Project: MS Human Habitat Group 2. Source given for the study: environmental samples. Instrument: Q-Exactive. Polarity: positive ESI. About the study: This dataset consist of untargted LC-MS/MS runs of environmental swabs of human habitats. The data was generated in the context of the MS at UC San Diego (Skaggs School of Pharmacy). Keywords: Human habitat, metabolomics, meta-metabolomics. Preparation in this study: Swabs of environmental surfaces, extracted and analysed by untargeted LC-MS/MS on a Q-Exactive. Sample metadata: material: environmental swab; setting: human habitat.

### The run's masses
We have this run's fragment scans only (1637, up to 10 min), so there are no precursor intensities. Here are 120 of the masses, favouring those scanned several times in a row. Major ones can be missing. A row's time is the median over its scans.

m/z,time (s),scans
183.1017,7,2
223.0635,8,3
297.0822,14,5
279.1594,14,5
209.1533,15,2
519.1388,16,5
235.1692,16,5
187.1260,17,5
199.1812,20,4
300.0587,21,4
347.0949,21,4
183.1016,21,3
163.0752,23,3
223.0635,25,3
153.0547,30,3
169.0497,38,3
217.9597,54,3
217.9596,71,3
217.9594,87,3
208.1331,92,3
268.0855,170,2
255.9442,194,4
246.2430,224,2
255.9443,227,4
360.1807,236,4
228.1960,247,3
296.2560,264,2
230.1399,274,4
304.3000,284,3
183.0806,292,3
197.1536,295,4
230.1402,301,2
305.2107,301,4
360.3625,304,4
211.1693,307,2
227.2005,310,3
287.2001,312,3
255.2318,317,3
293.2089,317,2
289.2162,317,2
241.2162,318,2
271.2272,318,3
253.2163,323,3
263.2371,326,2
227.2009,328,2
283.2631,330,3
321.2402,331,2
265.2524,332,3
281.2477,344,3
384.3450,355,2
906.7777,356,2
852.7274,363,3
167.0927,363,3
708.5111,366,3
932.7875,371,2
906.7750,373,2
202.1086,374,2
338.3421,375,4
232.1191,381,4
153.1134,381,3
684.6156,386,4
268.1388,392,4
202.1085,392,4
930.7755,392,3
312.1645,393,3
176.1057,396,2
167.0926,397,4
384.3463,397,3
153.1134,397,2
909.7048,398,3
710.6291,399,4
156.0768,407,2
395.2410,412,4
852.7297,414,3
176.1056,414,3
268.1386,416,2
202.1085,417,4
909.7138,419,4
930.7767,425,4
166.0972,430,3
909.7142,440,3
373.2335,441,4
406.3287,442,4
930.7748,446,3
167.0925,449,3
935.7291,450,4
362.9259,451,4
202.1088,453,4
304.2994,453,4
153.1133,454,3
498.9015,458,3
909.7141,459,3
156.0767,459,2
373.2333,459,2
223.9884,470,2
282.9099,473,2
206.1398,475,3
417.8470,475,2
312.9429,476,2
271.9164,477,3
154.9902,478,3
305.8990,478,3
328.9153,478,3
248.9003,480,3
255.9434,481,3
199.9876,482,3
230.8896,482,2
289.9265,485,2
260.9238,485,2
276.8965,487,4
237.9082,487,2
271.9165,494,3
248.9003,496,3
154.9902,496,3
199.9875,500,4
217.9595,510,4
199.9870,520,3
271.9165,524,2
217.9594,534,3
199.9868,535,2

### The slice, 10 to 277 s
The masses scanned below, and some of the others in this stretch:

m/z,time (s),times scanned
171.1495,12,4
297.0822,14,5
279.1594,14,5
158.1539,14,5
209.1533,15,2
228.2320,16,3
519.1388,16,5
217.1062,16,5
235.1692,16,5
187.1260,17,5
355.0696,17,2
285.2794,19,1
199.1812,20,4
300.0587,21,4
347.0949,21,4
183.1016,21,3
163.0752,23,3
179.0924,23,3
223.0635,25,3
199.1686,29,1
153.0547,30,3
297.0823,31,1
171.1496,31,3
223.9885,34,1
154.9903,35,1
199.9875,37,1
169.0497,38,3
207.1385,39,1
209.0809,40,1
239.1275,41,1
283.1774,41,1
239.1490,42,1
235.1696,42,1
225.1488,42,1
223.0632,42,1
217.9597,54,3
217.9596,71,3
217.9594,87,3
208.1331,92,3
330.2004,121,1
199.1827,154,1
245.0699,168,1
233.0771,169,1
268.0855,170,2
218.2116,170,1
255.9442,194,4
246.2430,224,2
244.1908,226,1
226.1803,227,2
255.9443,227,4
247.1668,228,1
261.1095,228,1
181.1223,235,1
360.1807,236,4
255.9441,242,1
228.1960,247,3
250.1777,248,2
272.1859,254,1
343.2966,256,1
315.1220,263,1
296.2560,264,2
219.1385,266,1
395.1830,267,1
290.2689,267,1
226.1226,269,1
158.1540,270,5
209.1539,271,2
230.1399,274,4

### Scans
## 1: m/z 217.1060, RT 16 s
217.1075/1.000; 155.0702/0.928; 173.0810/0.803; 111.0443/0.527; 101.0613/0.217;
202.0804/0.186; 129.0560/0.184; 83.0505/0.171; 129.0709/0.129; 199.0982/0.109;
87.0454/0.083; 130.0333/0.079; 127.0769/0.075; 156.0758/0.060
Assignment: Tentative composition C9H14N4NaO+. The call may need more than this one scan.

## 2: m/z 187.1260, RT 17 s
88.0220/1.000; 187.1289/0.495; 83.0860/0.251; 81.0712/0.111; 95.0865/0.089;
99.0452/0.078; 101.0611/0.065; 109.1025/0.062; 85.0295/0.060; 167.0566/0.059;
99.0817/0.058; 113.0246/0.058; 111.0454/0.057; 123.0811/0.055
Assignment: [M+H]+ of C9H18N2S, probably 3-cyclohexyl-1,1-dimethylthiourea, CN(C)C(=S)NC1CCCCC1. A better scan would help confirm this. Estimated probability 0.71.
Ranked candidates for C9H18N2S [M+H]+: 3-cyclohexyl-1,1-dimethylthiourea, CN(C)C(=S)NC1CCCCC1, p=71% | not listed, p=29%
Peak assignments: 83.0860 C6H11+ | 88.0220 C3H6NS+ loss of C6H13N | 95.0865 C7H11+ loss of C2H8N2S | 109.1025 C8H13+ loss of CH6N2S | 187.1289 precursor

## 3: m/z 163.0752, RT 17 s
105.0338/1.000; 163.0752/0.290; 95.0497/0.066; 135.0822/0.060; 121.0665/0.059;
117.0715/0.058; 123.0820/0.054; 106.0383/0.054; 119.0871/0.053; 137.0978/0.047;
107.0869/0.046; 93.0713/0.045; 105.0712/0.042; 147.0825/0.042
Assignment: Composition C10H11O2+; not identified further. A better scan would help confirm this. Estimated probability 0.97.
Ranked candidates for C10H10O2 [M+H]+: Benzoylacetone, CC(=O)CC(=O)c1ccccc1, p=24% | Allyl benzoate, C=CCOC(=O)c1ccccc1, p=6% | not listed, p=70%
Peak assignments: 95.0497 C6H7O+ loss of C4H4O | 105.0338 C7H5O+ loss of C3H6O | 105.0712 C8H9+ loss of C2H2O2 | 107.0869 C8H11+ loss of C2O2 | 163.0752 precursor

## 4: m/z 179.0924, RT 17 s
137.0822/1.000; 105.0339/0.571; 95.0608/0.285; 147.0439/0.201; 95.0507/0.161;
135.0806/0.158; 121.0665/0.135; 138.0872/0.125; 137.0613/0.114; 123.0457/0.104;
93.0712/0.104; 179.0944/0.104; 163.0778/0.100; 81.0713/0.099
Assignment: Likely formula C8H10N4O ([M+H]+, ion C8H11N4O+). A better scan would help confirm this. Estimated probability 0.78.
Peak assignments: 95.0608 C5H7N2+ loss of C3H4N2O | 135.0806 C7H9N3+• | 137.0822 C6H9N4+ loss of C2H2O | 147.0439 C7H5N3O+• | 179.0944 precursor

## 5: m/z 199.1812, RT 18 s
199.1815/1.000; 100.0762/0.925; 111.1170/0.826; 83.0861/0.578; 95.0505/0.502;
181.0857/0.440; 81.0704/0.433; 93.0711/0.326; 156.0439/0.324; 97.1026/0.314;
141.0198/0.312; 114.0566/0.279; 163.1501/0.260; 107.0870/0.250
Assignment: Tentative composition C11H23N2O+. Another ion of the same compound would help confirm this.

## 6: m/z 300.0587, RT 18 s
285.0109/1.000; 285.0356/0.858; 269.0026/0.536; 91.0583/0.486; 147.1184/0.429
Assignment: Likely siloxane background ion. A better scan would help confirm this. Estimated probability 0.93.

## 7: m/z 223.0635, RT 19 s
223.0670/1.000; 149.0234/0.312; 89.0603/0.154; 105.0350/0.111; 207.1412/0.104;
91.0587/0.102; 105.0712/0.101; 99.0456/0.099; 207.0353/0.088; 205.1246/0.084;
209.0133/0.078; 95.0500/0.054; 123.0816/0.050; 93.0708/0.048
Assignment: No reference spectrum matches. Formula: undetermined. Small ions: 95.0500 C6H7O+, 89.0603 C4H9O2+. Possible markers: 89.0603 (polyethylene glycol unit).

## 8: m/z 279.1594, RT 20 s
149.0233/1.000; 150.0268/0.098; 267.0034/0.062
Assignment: Likely formula C16H22O4 ([M+H]+, ion C16H23O4+). Estimated probability 0.97. Likely class: Benzene and substituted derivatives.
Peak assignments: 149.0233 C8H5O3+

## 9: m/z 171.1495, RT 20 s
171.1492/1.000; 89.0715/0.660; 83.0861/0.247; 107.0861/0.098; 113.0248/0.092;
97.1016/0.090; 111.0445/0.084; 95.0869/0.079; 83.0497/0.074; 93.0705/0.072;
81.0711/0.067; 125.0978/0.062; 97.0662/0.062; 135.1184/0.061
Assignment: Likely formula C9H18N2O ([M+H]+, ion C9H19N2O+). Estimated probability 0.87.
Ranked candidates for C9H18N2O [M+H]+: 3-Cyclohexyl-1,1-dimethylurea, CN(C)C(=O)NC1CCCCC1, p=24% | 1-Cyclohexyl-3-ethylurea, CCNC(=O)NC1CCCCC1, p=5% | not listed, p=71%
Peak assignments: 81.0711 C6H9+ loss of C3H10N2O | 83.0497 C5H7O+ loss of C4H12N2 | 83.0861 C6H11+ loss of C3H8N2O | 89.0715 C3H9N2O+ loss of C6H10 | 93.0705 C7H9+ | 97.1016 C7H13+ loss of C2H6N2O | 107.0861 C8H11+ | 171.1492 precursor

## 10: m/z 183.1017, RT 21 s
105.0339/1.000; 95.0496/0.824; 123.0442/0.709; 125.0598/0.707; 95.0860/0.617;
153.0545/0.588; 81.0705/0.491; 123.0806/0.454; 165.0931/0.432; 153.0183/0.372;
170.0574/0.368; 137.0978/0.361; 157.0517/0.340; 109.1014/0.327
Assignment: Likely formula C10H14O3 ([M+H]+, ion C10H15O3+). Estimated probability 0.84.
Peak assignments: 81.0705 C6H9+ | 95.0496 C6H7O+ loss of C4H8O2 | 95.0860 C7H11+ loss of C3H4O3 | 105.0339 C7H5O+ | 109.1014 C8H13+ loss of C2H2O3 | 123.0442 C7H7O2+ loss of C3H8O | 123.0806 C8H11O+ loss of C2H4O2 | 125.0598 C7H9O2+ loss of C3H6O | 153.0545 C8H9O3+ loss of C2H6

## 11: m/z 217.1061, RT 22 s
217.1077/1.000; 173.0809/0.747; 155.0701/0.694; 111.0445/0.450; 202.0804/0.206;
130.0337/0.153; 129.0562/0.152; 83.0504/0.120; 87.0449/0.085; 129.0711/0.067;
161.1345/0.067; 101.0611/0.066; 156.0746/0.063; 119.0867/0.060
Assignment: Tentative composition C9H14N4NaO+. The call may need more than this one scan.

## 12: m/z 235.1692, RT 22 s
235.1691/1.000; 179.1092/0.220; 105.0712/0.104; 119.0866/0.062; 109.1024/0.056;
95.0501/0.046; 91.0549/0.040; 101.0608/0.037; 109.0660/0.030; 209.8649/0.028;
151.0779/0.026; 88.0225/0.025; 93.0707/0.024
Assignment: Composition C15H23O2+; not identified further. Estimated probability 1.00.
Peak assignments: 91.0549 C7H7+ | 93.0707 C7H9+ | 95.0501 C6H7O+ | 101.0608 C5H9O2+ | 105.0712 C8H9+ | 109.0660 C7H9O+ | 109.1024 C8H13+ | 119.0866 C9H11+ | 235.1691 precursor

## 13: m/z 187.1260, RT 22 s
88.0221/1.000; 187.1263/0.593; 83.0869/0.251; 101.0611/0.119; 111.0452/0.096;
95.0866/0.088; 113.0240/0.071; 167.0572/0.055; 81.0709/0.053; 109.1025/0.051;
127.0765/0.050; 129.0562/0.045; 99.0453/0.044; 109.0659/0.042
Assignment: Likely formula C9H18N2S ([M+H]+, ion C9H19N2S+). A better scan would help confirm this. Estimated probability 0.87.
Ranked candidates for C9H18N2S [M+H]+: 3-cyclohexyl-1,1-dimethylthiourea, CN(C)C(=S)NC1CCCCC1, p=23% | not listed, p=77%
Peak assignments: 81.0709 C6H9+ | 88.0221 C3H6NS+ loss of C6H13N | 95.0866 C7H11+ loss of C2H8N2S | 109.1025 C8H13+ loss of CH6N2S | 187.1263 precursor

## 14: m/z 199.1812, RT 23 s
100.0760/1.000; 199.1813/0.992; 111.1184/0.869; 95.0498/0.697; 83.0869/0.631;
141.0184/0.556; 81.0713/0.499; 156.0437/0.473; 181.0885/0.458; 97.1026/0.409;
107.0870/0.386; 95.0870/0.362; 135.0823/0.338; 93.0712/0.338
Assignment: Tentative composition C11H23N2O+. Another ion of the same compound would help confirm this.

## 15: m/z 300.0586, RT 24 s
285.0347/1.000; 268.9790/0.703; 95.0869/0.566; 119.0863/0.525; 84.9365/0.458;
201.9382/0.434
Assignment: Likely siloxane background ion. A better scan would help confirm this. Estimated probability 0.93.

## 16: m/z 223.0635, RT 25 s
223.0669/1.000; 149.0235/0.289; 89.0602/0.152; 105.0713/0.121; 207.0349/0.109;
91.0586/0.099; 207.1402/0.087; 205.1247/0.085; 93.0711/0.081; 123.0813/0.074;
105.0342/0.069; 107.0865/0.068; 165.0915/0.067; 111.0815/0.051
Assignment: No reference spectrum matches. Formula: undetermined. Small ions: 89.0602 C4H9O2+. Possible markers: 89.0602 (polyethylene glycol unit).

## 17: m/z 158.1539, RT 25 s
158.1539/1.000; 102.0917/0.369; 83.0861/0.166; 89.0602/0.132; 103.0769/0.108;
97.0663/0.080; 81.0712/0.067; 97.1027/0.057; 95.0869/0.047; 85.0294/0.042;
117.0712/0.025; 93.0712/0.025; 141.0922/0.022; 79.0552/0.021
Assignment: Likely formula C9H19NO ([M+H]+, ion C9H20NO+). Estimated probability 0.85.
Peak assignments: 79.0552 C6H7+ | 83.0861 C6H11+ loss of C3H9NO | 102.0917 C5H12NO+ loss of C4H8 | 158.1539 precursor

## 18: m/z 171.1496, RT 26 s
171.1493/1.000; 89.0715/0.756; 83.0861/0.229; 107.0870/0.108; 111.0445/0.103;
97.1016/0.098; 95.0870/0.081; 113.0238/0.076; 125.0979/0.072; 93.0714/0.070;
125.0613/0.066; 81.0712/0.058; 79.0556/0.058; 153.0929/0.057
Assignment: Likely formula C9H18N2O ([M+H]+, ion C9H19N2O+). Estimated probability 0.88.
Ranked candidates for C9H18N2O [M+H]+: 3-Cyclohexyl-1,1-dimethylurea, CN(C)C(=O)NC1CCCCC1, p=24% | 1-Cyclohexyl-3-ethylurea, CCNC(=O)NC1CCCCC1, p=5% | not listed, p=71%
Peak assignments: 81.0712 C6H9+ loss of C3H10N2O | 83.0861 C6H11+ loss of C3H8N2O | 89.0715 C3H9N2O+ loss of C6H10 | 97.1016 C7H13+ loss of C2H6N2O | 171.1493 precursor

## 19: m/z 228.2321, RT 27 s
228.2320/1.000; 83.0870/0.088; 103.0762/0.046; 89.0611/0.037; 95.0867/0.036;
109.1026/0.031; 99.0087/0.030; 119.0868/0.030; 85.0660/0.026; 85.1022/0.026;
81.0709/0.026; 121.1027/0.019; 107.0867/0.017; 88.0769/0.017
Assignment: Tentative composition C14H30NO+. A better scan would help confirm this.

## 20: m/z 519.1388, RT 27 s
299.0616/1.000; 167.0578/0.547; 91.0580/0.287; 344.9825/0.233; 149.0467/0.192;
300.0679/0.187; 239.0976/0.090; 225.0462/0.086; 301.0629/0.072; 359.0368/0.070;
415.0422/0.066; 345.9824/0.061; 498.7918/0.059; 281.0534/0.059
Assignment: Likely siloxane background ion. Estimated probability 0.95.

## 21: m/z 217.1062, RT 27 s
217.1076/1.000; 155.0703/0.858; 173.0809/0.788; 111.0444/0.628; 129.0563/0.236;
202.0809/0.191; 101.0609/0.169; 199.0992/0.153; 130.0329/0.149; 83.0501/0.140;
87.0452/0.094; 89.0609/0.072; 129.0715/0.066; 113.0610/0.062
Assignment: Tentative composition C9H14N4NaO+. The call may need more than this one scan.

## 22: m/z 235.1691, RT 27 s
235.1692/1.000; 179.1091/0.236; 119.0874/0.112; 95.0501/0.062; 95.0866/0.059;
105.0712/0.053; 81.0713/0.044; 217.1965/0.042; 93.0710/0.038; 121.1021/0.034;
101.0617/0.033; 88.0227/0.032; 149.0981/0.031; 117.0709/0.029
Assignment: Composition C15H23O2+; not identified further.

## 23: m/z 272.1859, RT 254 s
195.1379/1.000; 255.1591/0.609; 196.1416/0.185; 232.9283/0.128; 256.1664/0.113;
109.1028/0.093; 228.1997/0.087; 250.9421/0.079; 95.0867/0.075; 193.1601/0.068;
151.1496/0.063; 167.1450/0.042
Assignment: Likely formula C14H22O4 ([M+NH4]+, ion C14H26NO4+).

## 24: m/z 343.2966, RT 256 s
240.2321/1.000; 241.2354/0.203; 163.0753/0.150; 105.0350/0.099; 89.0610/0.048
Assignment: Composition C19H39N2O3+; not identified further.

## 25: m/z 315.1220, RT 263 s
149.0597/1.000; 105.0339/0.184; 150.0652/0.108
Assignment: [M+H]+ of C18H18O5; probably Diethylene glycol dibenzoate, O=C(OCCOCCOC(=O)c1ccccc1)c1ccccc1 or a near isomer. Estimated probability 0.89.
Ranked candidates for C18H18O5 [M+H]+: Diethylene glycol dibenzoate, O=C(OCCOCCOC(=O)c1ccccc1)c1ccccc1, p=42% | not listed, p=58%
Peak assignments: 105.0339 C7H5O+ | 149.0597 C9H9O2+

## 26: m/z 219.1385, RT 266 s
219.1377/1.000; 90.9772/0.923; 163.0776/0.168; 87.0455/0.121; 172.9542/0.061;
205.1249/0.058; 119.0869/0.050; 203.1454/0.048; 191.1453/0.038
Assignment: Composition C14H19O2+; not identified further. A better scan would help confirm this.

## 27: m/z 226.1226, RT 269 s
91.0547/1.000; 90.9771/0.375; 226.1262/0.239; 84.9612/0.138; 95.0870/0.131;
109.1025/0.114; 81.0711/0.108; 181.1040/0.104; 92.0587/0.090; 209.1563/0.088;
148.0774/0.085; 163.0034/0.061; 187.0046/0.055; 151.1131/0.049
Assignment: Composition C15H16NO+; not identified further. A better scan would help confirm this. Estimated probability 0.98.
Peak assignments: 81.0711 C6H9+ | 91.0547 C7H7+ | 226.1262 precursor

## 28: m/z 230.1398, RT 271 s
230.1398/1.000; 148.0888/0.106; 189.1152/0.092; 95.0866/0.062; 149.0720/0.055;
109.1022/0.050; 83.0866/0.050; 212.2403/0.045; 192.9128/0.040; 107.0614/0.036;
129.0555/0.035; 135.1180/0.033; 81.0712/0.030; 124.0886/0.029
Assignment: Tentative composition C12H16N5+. The call may need more than this one scan.

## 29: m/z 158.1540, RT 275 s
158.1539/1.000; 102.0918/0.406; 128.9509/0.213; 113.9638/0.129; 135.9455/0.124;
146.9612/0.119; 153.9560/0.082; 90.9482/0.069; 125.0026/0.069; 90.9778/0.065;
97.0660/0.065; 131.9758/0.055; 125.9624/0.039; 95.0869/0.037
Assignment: Tentative composition C9H20NO+.

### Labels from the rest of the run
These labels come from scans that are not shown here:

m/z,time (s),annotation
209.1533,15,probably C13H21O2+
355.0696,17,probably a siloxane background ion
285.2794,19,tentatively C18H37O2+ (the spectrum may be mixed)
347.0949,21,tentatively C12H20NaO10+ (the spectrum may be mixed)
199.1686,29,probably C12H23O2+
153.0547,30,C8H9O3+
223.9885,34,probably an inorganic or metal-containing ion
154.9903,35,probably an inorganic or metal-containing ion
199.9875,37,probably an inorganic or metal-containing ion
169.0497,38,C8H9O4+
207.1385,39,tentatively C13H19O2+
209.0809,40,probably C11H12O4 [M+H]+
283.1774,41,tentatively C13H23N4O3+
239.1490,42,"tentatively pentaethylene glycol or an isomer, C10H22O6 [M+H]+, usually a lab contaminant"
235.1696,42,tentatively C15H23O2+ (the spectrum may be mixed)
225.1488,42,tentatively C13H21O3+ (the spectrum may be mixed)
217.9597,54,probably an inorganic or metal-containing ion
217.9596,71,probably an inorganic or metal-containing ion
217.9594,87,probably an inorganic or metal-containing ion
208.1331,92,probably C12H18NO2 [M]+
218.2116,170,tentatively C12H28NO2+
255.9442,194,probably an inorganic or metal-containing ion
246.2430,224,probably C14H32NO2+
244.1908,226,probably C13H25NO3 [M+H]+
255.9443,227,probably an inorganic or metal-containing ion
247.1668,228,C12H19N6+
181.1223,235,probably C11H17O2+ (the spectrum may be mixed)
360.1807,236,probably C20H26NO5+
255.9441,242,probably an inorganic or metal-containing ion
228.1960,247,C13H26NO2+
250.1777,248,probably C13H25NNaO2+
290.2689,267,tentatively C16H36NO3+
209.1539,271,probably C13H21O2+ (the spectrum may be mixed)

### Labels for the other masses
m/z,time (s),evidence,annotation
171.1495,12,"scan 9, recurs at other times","probably C9H18N2O [M+H]+ (perhaps background, or a peak's tail)"
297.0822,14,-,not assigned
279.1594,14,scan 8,probably C16H22O4 [M+H]+
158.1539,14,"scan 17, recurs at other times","probably C9H19NO [M+H]+ (perhaps background, or a peak's tail)"
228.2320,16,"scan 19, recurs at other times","tentatively C14H30NO+ (perhaps background, or a peak's tail)"
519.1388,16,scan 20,probably a siloxane background ion
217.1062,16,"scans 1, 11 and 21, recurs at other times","tentatively C9H14N4NaO+ (perhaps background, or a peak's tail)"
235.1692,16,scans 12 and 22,C15H23O2+
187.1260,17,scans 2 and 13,"likely 3-cyclohexyl-1,1-dimethylthiourea, C9H18N2S [M+H]+"
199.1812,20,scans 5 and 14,tentatively C11H23N2O+
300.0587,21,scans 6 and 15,probably a siloxane background ion
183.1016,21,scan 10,probably C10H14O3 [M+H]+
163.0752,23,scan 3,probably C10H11O2+
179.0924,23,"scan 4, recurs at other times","probably C8H10N4O [M+H]+ (perhaps background, or a peak's tail)"
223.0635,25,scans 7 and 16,not assigned
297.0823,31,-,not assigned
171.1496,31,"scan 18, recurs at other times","probably C9H18N2O [M+H]+ (perhaps background, or a peak's tail)"
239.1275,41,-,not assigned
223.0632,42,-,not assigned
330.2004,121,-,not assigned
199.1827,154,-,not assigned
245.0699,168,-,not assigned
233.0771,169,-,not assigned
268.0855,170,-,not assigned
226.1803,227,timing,probably [M+H-H2O]+ of the molecule that gives 244.1908 (C13H25NO3)
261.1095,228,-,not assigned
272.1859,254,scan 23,probably C14H22O4 [M+NH4]+
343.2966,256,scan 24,probably C19H39N2O3+
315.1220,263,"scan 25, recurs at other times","likely Diethylene glycol dibenzoate or an isomer, C18H18O5 [M+H]+, usually a lab contaminant (perhaps background, or a peak's tail)"
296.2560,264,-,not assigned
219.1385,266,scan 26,probably C14H19O2+
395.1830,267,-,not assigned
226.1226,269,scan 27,probably C15H16NO+
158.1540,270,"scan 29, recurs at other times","tentatively C9H20NO+ (perhaps background, or a peak's tail)"
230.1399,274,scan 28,tentatively C12H16N5+

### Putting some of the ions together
- At 226 s, 2 masses probably come from one molecule, C13H25NO3: 244.1908 [M+H]+ and 226.1803 [M+H-H2O]+.